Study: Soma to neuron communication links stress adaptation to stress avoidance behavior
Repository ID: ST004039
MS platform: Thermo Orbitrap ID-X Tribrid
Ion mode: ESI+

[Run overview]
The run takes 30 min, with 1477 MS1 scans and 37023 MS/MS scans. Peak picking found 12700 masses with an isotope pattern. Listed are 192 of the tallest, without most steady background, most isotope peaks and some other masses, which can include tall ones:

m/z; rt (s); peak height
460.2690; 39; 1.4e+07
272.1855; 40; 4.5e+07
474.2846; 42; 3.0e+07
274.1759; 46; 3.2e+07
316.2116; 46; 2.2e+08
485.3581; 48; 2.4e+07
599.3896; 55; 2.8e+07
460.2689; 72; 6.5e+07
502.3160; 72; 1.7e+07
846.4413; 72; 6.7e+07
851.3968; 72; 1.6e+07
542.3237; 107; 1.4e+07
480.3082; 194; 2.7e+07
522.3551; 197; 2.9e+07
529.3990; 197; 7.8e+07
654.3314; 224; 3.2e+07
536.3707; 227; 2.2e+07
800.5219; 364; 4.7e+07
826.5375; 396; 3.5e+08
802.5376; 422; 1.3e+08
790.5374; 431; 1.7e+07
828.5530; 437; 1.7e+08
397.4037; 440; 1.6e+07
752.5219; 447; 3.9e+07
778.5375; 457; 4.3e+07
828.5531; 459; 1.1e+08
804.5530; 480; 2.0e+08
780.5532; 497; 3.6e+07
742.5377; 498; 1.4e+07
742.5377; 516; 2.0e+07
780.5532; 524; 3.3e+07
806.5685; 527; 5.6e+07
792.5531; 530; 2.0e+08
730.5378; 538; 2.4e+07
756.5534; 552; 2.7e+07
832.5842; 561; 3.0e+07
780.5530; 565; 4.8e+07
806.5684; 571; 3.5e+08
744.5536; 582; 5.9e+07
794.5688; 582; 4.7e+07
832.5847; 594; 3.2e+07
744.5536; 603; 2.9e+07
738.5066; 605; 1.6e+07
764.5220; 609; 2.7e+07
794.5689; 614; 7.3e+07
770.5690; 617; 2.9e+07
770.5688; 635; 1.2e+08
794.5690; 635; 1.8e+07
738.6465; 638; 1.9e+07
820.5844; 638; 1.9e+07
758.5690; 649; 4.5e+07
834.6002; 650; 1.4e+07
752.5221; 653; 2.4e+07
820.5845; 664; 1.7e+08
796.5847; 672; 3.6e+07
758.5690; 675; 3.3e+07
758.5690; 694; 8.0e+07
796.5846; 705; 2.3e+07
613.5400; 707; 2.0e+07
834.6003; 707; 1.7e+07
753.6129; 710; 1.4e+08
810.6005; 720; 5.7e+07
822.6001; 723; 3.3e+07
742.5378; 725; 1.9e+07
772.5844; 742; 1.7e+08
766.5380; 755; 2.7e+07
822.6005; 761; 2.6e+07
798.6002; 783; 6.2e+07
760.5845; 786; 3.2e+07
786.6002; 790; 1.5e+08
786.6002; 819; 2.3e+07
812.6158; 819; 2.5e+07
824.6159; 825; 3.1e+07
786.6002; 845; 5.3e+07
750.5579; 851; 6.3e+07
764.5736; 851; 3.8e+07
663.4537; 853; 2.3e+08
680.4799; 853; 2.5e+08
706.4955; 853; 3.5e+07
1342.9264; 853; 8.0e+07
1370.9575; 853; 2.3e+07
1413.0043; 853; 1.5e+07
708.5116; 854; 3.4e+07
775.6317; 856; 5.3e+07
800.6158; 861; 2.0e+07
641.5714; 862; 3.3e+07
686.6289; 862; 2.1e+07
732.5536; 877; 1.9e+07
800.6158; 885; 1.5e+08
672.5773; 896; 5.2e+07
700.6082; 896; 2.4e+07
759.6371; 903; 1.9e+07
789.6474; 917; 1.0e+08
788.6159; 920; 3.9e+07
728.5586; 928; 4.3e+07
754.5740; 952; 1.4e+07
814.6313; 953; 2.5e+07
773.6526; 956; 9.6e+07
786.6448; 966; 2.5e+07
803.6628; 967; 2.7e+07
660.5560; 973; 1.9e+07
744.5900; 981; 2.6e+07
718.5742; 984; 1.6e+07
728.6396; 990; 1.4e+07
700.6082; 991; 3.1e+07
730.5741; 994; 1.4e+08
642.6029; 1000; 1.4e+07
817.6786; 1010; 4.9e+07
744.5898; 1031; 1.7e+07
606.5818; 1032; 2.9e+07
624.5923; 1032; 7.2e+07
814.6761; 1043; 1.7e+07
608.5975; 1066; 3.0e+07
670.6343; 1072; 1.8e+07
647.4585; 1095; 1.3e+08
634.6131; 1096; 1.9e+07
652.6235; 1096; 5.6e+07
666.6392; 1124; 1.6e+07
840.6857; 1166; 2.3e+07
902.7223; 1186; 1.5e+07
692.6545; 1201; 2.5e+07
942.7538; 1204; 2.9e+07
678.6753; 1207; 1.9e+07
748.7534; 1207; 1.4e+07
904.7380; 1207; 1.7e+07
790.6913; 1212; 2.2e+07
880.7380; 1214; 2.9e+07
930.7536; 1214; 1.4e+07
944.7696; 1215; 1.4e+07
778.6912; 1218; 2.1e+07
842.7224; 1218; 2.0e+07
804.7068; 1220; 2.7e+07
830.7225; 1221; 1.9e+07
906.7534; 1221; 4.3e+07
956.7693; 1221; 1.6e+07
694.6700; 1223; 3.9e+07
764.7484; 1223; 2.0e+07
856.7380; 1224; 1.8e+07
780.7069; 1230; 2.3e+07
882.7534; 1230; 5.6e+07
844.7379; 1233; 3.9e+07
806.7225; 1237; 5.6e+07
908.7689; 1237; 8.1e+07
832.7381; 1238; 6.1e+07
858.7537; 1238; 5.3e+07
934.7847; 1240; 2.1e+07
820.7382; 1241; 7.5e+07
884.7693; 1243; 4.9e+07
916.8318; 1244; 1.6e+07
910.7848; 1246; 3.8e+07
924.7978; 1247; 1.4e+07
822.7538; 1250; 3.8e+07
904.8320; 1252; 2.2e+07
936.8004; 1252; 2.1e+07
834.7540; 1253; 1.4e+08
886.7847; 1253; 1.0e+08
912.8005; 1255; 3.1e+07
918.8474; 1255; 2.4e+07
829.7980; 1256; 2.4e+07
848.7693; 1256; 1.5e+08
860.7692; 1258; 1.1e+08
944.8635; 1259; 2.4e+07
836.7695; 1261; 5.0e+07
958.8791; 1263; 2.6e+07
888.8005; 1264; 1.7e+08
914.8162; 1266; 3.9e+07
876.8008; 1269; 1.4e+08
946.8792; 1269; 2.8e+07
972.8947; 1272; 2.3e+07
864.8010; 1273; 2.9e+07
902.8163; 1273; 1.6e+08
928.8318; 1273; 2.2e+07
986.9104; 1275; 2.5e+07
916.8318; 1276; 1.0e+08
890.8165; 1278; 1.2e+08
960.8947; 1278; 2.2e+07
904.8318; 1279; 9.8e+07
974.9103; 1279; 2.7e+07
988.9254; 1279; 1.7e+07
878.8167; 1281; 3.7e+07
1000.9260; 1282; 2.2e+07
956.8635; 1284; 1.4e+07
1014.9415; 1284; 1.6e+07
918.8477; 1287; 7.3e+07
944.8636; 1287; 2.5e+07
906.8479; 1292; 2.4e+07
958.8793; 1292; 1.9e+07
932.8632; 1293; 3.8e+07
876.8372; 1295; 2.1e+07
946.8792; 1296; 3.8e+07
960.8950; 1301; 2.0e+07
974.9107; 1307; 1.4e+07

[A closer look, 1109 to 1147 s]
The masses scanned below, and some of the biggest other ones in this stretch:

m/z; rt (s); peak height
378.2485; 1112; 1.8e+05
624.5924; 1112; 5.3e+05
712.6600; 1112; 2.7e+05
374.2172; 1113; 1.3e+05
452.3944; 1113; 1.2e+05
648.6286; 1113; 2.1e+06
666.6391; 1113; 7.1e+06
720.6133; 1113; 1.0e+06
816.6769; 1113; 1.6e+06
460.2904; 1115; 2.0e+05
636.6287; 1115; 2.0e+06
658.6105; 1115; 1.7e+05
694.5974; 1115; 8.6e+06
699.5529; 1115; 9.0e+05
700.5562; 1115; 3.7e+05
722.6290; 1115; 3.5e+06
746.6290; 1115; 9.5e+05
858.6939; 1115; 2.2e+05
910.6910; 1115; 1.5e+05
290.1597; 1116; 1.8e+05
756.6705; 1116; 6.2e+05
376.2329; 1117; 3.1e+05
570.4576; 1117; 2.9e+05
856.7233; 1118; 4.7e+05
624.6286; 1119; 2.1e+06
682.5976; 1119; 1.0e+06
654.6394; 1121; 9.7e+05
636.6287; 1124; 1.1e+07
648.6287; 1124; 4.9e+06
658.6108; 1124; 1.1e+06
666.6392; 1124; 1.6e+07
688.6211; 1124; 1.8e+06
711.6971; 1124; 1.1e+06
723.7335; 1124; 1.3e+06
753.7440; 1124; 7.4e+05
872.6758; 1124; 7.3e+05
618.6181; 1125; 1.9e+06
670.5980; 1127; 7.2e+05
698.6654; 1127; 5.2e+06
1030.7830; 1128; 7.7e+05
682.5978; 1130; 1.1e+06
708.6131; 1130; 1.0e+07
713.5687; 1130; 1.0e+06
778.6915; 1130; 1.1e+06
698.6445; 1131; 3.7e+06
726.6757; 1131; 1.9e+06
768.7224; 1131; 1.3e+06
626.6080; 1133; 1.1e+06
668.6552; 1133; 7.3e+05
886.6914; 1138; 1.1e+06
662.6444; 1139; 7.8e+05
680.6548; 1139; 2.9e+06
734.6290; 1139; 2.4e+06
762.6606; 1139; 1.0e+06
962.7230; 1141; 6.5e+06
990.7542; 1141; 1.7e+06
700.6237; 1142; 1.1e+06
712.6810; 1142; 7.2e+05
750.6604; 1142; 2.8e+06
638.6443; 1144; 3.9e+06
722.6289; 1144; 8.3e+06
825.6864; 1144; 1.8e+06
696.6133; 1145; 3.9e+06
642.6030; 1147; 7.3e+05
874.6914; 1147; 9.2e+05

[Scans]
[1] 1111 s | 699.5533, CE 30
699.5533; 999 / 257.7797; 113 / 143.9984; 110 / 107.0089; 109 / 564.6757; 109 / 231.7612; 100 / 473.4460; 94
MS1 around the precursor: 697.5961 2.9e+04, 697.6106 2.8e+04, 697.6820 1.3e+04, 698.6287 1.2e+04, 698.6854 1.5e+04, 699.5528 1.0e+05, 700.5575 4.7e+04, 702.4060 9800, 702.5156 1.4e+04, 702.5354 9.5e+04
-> Ion formula probably C42H76NaO6+. This scan alone may not settle the call.

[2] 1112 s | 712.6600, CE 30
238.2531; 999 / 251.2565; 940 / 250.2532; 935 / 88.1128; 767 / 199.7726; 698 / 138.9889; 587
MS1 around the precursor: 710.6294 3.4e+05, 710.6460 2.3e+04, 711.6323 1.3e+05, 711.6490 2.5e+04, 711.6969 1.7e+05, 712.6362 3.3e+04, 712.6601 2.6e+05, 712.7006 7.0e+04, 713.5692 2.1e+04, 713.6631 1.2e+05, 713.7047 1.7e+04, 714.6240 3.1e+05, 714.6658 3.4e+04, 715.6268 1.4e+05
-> A weak lead: Cer 47:5;O2, C47H85NO3, [M+H]+. Estimated probability 0.55.
Peaks:
m/z 88.1128 C5H14N+
m/z 238.2531 C16H32N+
m/z 250.2532 C17H32N+

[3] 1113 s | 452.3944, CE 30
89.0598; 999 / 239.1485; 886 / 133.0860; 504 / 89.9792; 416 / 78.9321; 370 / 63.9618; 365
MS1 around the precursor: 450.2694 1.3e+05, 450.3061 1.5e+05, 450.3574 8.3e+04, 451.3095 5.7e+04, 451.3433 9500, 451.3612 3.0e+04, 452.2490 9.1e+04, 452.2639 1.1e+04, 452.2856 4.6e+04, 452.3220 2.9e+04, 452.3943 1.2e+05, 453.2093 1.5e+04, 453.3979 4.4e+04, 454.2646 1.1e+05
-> Ion C24H54NO6+, likely [M+NH4]+ of C24H50O6; structure open. Estimated probability 0.93. Class: Organooxygen compounds.
Peaks:
m/z 239.1485 C10H23O6+

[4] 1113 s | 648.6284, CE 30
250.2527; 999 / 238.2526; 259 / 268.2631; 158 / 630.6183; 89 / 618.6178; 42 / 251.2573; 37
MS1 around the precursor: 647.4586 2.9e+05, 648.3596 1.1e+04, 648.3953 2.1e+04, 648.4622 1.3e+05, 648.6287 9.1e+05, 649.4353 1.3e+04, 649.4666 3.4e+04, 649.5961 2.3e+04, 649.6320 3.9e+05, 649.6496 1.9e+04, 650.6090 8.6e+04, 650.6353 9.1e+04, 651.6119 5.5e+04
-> Ion formula C42H82NO3+; adduct and structure open. Estimated probability 1.00. Class: Sphingolipids.
Peaks:
m/z 238.2526 C16H32N+
m/z 250.2527 C17H32N+
m/z 268.2631 C17H34NO+
m/z 618.6178 C41H80NO2+ (loss of CH2O)
m/z 630.6183 C42H80NO2+ (loss of H2O)

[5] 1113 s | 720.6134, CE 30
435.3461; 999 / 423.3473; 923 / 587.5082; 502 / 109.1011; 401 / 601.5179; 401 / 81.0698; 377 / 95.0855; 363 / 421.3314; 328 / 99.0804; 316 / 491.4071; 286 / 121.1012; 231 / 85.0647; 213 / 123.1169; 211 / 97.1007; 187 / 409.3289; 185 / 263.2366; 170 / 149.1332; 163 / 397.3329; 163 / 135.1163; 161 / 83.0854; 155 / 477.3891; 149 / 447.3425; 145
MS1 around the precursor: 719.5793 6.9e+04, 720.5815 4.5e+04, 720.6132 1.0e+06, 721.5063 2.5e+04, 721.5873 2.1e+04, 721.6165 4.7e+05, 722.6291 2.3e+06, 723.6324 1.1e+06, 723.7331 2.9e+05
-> Ion formula probably C44H82NO6+.
Peaks:
m/z 81.0698 C6H9+
m/z 83.0854 C6H11+
m/z 85.0647 C5H9O+
m/z 95.0855 C7H11+
m/z 97.1007 C7H13+
m/z 99.0804 C6H11O+
m/z 109.1011 C8H13+
m/z 121.1012 C9H13+
m/z 123.1169 C9H15+
m/z 135.1163 C10H15+
m/z 263.2366 C18H31O+
m/z 421.3314 C26H45O4+
m/z 423.3473 C26H47O4+
m/z 435.3461 C27H47O4+
m/z 491.4071 C31H55O4+
m/z 601.5179 C39H69O4+

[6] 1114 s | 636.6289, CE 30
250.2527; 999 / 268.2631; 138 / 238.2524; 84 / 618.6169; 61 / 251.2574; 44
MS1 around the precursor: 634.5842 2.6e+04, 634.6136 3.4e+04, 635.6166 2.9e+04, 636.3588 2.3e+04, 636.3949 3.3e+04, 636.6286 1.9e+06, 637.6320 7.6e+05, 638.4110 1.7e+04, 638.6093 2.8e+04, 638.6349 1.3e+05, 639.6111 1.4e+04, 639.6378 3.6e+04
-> Ion C41H82NO3+, likely [M+H]+ of C41H81NO3; structure open. Estimated probability 1.00. Class: Sphingolipids.
Peaks:
m/z 238.2524 C16H32N+
m/z 250.2527 C17H32N+
m/z 268.2631 C17H34NO+
m/z 618.6169 C41H80NO2+ (loss of H2O)

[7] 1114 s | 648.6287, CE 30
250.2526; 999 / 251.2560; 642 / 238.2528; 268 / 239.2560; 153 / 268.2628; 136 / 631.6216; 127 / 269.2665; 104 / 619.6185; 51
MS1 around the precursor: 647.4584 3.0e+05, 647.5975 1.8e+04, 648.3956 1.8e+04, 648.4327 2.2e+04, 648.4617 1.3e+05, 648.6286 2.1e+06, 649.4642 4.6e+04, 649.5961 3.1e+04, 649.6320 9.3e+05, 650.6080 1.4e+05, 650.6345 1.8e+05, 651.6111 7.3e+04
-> Ion C42H82NO3+, likely [M+H]+ of C42H81NO3; structure open. Estimated probability 0.99. Class: Sphingolipids.
Peaks:
m/z 238.2528 C16H32N+
m/z 250.2526 C17H32N+
m/z 268.2628 C17H34NO+

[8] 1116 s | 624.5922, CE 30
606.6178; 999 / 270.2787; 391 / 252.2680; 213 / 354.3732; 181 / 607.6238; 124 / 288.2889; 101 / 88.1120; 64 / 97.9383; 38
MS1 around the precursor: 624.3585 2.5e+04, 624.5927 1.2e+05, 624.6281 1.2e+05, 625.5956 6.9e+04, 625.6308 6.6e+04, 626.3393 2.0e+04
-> Ion formula probably C39H78NO4+. Much of the strong signal is not assigned to this ion. The spectrum may be mixed.

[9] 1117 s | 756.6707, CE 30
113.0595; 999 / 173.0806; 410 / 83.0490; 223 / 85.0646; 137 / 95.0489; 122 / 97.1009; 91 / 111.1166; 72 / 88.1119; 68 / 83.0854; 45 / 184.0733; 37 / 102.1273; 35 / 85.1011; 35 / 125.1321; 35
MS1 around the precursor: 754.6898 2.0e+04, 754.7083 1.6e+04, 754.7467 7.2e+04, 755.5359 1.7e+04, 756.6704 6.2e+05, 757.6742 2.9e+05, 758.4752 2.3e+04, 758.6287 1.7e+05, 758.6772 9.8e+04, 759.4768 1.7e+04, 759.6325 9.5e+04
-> Ion formula probably C45H90NO7+. Estimated probability 0.71.
Peaks:
m/z 83.0490 C5H7O+
m/z 83.0854 C6H11+
m/z 85.0646 C5H9O+
m/z 95.0489 C6H7O+
m/z 97.1009 C7H13+
m/z 111.1166 C8H15+
m/z 113.0595 C6H9O2+
m/z 173.0806 C8H13O4+

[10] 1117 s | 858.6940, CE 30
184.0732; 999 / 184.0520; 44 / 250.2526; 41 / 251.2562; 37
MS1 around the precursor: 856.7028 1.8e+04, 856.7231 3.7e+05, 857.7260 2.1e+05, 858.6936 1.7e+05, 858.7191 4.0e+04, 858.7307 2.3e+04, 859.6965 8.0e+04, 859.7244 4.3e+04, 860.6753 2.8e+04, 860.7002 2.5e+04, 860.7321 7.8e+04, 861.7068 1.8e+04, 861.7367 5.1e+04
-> phosphatidylcholine; PC 41:1; C49H96NO8P; [M+H]+.
Peaks:
m/z 184.0732 C5H15NO4P+
m/z 250.2526 C17H32N+

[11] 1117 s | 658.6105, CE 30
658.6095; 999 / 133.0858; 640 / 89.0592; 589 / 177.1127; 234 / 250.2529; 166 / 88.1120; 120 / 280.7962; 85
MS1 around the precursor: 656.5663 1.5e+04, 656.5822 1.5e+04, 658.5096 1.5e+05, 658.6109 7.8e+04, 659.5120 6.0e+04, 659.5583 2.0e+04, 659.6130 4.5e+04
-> Appears at about the same time as scan 6, and the two masses fit one molecule, C41H81NO3, as [M+H]+ there and [M+Na]+ here. A weak lead: Cer 41:1;O2, C41H81NO3, [M+Na]+. Estimated probability 0.58. The spectrum may be mixed.
Peaks:
m/z 88.1120 C5H14N+
m/z 250.2529 C17H32N+
m/z 658.6095 precursor

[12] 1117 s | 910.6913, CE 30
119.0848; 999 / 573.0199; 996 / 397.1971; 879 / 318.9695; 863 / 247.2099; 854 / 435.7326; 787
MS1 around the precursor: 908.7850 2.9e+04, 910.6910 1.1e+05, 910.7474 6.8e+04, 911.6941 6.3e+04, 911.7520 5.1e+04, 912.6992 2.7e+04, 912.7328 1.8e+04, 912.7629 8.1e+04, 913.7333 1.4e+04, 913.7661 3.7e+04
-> Ion formula probably C59H92NO6+. This scan alone may not settle the call. Much of the strong signal is not assigned to this ion.

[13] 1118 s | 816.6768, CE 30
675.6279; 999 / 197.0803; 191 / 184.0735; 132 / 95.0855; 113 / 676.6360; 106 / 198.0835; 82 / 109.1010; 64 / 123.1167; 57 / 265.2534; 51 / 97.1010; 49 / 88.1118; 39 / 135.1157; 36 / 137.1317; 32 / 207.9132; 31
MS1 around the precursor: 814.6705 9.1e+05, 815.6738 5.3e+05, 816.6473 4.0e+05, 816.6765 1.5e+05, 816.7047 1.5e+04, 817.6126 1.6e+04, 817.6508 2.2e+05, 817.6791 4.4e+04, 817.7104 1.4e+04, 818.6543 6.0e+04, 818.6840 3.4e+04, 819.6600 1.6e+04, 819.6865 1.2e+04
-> Low-mass fragments fit 123.1167 C9H15+, 109.1010 C8H13+, 95.0855 C7H11+. The spectrum may be mixed.

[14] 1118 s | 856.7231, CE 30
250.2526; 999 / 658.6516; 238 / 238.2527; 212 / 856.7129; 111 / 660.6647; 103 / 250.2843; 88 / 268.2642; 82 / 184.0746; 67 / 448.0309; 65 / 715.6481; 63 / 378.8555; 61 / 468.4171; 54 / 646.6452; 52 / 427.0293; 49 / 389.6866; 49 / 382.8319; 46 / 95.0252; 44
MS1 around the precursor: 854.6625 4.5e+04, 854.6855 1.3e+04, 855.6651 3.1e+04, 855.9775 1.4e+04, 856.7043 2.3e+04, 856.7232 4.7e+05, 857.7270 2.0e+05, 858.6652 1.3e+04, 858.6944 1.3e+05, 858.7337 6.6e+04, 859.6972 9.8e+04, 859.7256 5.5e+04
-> [M+H]+ of HexCer 44:1;O3, C50H97NO9. Estimated probability 0.93.
Peaks:
m/z 238.2527 C16H32N+
m/z 250.2526 C17H32N+
m/z 660.6647 C44H86NO2+
m/z 856.7129 precursor

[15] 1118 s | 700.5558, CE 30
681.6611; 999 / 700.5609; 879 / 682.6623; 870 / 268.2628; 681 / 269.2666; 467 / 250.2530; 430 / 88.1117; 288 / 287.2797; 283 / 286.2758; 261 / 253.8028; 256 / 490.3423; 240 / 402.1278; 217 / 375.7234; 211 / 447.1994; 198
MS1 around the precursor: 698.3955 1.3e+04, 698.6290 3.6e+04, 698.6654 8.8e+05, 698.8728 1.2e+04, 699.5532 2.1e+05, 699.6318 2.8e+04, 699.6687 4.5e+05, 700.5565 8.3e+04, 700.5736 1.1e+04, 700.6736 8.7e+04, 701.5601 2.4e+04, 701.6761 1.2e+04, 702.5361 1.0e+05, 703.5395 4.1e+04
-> Ion formula probably C42H76NaO6+. What was isolated is the M+1 isotope of that ion. The spectrum may be mixed.

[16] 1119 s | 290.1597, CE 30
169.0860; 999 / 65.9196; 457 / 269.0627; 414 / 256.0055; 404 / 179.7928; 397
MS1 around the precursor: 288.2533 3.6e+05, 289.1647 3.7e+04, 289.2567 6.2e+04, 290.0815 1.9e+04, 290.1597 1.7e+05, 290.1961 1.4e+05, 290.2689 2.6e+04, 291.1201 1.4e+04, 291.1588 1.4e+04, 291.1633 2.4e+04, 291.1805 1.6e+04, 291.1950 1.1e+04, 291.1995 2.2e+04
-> Ion formula probably C13H24NO6+. The spectrum may be mixed.

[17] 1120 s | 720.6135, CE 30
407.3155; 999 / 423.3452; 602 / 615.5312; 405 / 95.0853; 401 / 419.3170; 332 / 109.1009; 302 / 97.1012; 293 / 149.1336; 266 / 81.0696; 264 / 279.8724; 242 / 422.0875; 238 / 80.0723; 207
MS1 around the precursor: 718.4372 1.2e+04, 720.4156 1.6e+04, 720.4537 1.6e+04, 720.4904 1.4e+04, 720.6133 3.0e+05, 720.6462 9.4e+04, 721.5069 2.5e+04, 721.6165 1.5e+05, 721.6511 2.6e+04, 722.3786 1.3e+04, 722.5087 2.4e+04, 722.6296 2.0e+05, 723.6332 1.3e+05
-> Ion C44H82NO6+, likely [M+NH4]+ of C44H78O6; structure open. Estimated probability 0.88. Class: Glycerolipids.
Peaks:
m/z 81.0696 C6H9+
m/z 95.0853 C7H11+
m/z 97.1012 C7H13+
m/z 109.1009 C8H13+
m/z 407.3155 C25H43O4+
m/z 423.3452 C26H47O4+

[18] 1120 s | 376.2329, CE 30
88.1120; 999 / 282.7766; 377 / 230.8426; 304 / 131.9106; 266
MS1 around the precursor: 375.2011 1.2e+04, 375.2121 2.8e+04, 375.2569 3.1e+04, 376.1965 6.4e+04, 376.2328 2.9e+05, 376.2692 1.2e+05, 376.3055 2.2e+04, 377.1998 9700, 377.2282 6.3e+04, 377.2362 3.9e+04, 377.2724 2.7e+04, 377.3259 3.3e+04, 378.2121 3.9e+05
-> Ion formula probably C18H34NO7+. This scan alone may not settle the call. Estimated probability 0.83.
Peaks:
m/z 88.1120 C5H14N+

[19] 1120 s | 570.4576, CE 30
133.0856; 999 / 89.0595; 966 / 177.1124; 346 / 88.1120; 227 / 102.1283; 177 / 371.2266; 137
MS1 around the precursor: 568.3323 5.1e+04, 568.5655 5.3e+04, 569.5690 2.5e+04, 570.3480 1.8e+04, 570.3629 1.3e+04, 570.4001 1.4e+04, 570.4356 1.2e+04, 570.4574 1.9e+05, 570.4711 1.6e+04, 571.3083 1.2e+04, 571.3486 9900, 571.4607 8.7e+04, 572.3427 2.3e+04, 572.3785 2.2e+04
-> Ion formula C29H64NO9+; adduct and structure open. Estimated probability 0.97. Class: Organooxygen compounds.
Peaks:
m/z 89.0595 C4H9O2+
m/z 133.0856 C6H13O3+
m/z 177.1124 C8H17O4+
m/z 371.2266 C16H35O9+

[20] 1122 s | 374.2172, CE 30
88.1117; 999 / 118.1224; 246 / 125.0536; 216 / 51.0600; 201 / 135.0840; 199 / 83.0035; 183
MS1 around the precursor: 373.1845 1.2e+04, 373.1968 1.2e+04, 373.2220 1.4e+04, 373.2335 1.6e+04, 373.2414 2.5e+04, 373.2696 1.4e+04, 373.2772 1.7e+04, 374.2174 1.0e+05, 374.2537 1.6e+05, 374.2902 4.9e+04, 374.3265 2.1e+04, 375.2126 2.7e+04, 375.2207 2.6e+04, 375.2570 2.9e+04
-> Ion formula probably C18H32NO7+. This scan alone may not settle the call. Estimated probability 0.85. The spectrum may be mixed.
Peaks:
m/z 88.1117 C5H14N+
m/z 118.1224 C6H16NO+

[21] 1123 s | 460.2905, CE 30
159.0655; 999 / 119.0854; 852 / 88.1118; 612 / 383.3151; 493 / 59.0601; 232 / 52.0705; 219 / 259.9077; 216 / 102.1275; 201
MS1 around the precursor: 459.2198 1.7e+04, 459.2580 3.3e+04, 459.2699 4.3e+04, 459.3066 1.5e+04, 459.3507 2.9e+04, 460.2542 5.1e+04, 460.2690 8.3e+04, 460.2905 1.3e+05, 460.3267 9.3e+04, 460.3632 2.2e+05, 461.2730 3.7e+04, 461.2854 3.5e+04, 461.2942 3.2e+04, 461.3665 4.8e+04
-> Low-mass fragments fit 119.0854 C9H11+, 102.1275 C6H16N+, 88.1118 C5H14N+, 59.0601 C2H7N2+. The spectrum may be mixed.

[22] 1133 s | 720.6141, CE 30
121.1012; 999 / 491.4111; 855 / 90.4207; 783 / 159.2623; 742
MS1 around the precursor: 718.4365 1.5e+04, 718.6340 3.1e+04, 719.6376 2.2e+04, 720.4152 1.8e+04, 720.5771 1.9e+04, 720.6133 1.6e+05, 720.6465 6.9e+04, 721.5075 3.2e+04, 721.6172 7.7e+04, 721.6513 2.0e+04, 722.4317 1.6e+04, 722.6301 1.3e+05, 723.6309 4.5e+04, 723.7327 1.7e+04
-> Ion formula probably C44H82NO6+. This scan alone may not settle the call.

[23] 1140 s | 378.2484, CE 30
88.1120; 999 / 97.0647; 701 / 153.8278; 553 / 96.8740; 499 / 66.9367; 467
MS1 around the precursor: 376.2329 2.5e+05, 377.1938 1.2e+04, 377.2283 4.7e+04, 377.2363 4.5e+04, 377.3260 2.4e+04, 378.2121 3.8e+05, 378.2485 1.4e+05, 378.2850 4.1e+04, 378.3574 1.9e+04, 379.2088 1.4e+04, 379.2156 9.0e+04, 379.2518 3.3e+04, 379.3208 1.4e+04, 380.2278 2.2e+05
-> Ion formula probably C18H36NO7+. This scan alone may not settle the call. Estimated probability 0.88. The spectrum may be mixed.
Peaks:
m/z 88.1120 C5H14N+
m/z 97.0647 C6H9O+

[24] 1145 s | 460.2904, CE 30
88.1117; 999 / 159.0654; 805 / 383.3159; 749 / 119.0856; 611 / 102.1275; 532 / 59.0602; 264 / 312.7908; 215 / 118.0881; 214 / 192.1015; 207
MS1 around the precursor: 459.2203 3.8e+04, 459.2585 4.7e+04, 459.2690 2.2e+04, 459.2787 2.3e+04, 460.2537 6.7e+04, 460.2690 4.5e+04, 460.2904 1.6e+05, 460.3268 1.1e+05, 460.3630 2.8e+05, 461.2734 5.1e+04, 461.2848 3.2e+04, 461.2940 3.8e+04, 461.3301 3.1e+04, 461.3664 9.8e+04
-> Low-mass fragments fit 119.0856 C9H11+, 102.1275 C6H16N+, 88.1117 C5H14N+, 59.0602 C2H7N2+. The spectrum may be mixed.

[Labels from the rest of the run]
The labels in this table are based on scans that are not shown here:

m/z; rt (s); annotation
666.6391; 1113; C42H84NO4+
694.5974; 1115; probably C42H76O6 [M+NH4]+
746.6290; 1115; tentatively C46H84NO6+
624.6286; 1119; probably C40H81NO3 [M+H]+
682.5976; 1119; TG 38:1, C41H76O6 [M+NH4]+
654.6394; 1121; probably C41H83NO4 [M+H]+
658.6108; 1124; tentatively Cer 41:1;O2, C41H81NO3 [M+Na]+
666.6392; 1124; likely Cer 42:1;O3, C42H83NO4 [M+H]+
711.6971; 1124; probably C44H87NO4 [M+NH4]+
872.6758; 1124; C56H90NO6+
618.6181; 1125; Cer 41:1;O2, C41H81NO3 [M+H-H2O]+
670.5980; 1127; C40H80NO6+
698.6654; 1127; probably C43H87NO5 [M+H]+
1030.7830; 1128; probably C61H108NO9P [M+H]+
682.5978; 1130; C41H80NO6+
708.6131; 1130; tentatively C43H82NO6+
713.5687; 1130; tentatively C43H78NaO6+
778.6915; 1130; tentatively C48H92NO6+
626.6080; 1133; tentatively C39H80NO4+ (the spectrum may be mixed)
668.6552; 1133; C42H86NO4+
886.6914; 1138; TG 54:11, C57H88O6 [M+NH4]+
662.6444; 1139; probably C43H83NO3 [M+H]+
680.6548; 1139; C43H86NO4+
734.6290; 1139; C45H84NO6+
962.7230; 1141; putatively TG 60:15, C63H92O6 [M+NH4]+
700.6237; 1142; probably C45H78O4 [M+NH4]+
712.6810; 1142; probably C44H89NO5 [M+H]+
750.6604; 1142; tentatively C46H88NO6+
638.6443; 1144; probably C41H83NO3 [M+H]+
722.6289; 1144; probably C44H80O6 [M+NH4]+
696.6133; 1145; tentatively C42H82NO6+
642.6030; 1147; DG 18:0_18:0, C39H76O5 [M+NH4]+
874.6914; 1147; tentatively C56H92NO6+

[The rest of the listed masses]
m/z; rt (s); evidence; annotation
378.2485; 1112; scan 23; tentatively C18H36NO7+ (the spectrum may be mixed)
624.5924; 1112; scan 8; tentatively C39H78NO4+ (the spectrum may be mixed)
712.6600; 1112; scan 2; tentatively Cer 47:5;O2, C47H85NO3 [M+H]+
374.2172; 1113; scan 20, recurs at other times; tentatively C18H32NO7+ (the spectrum may be mixed) (perhaps background, or a peak's tail)
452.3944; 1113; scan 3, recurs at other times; probably C24H50O6 [M+NH4]+ (perhaps background, or a peak's tail)
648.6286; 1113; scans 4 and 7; probably C42H81NO3 [M+H]+
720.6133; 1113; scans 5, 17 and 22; probably C44H78O6 [M+NH4]+
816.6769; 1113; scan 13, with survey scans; probably an isotope peak of 814.6701
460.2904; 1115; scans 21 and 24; no label
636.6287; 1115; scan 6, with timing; probably [M+H]+ of the molecule that gives 658.6105 (tentatively Cer 41:1;O2)
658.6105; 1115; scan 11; tentatively Cer 41:1;O2, C41H81NO3 [M+Na]+ (the spectrum may be mixed)
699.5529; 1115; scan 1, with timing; probably [M+Na]+ of the molecule that gives 694.5974 (C42H76O6)
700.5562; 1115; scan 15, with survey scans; probably an isotope peak of 699.5529
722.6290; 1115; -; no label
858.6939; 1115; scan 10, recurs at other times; PC 41:1, C49H96NO8P [M+H]+ (perhaps background, or a peak's tail)
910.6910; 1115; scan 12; tentatively C59H92NO6+ (the spectrum may be mixed)
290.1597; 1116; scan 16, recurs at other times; tentatively C13H24NO6+ (the spectrum may be mixed) (perhaps background, or a peak's tail)
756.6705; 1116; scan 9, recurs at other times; tentatively C45H90NO7+ (perhaps background, or a peak's tail)
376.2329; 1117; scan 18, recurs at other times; tentatively C18H34NO7+ (perhaps background, or a peak's tail)
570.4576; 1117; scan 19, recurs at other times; C29H64NO9+ (perhaps background, or a peak's tail)
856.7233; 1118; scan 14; HexCer 44:1;O3, C50H97NO9 [M+H]+
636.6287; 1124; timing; probably [M+H]+ of the molecule that gives 618.6181 (Cer 41:1;O2)
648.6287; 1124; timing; probably [M+H-H2O]+ of the molecule that gives 666.6392 (likely Cer 42:1;O3)
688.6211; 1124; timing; probably [M+Na]+ of the molecule that gives 666.6392 (likely Cer 42:1;O3)
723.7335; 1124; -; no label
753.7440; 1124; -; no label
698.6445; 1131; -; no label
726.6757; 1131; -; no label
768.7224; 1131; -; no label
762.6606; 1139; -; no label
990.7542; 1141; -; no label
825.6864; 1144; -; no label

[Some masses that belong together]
- At 1115 s, 2 masses probably come from one molecule, tentatively Cer 41:1;O2 (C41H81NO3): 658.6105 [M+Na]+ and 636.6287 [M+H]+.
- At 1115 s, 2 masses probably come from one molecule, C42H76O6: 694.5974 [M+NH4]+ and 699.5529 [M+Na]+.
- At 1124 s, 3 masses probably come from one molecule, likely Cer 42:1;O3 (C42H83NO4): 666.6392 [M+H]+, 688.6211 [M+Na]+ and 648.6287 [M+H-H2O]+.
- At 1125 s, 2 masses probably come from one molecule, Cer 41:1;O2 (C41H81NO3): 618.6181 [M+H-H2O]+ and 636.6287 [M+H]+.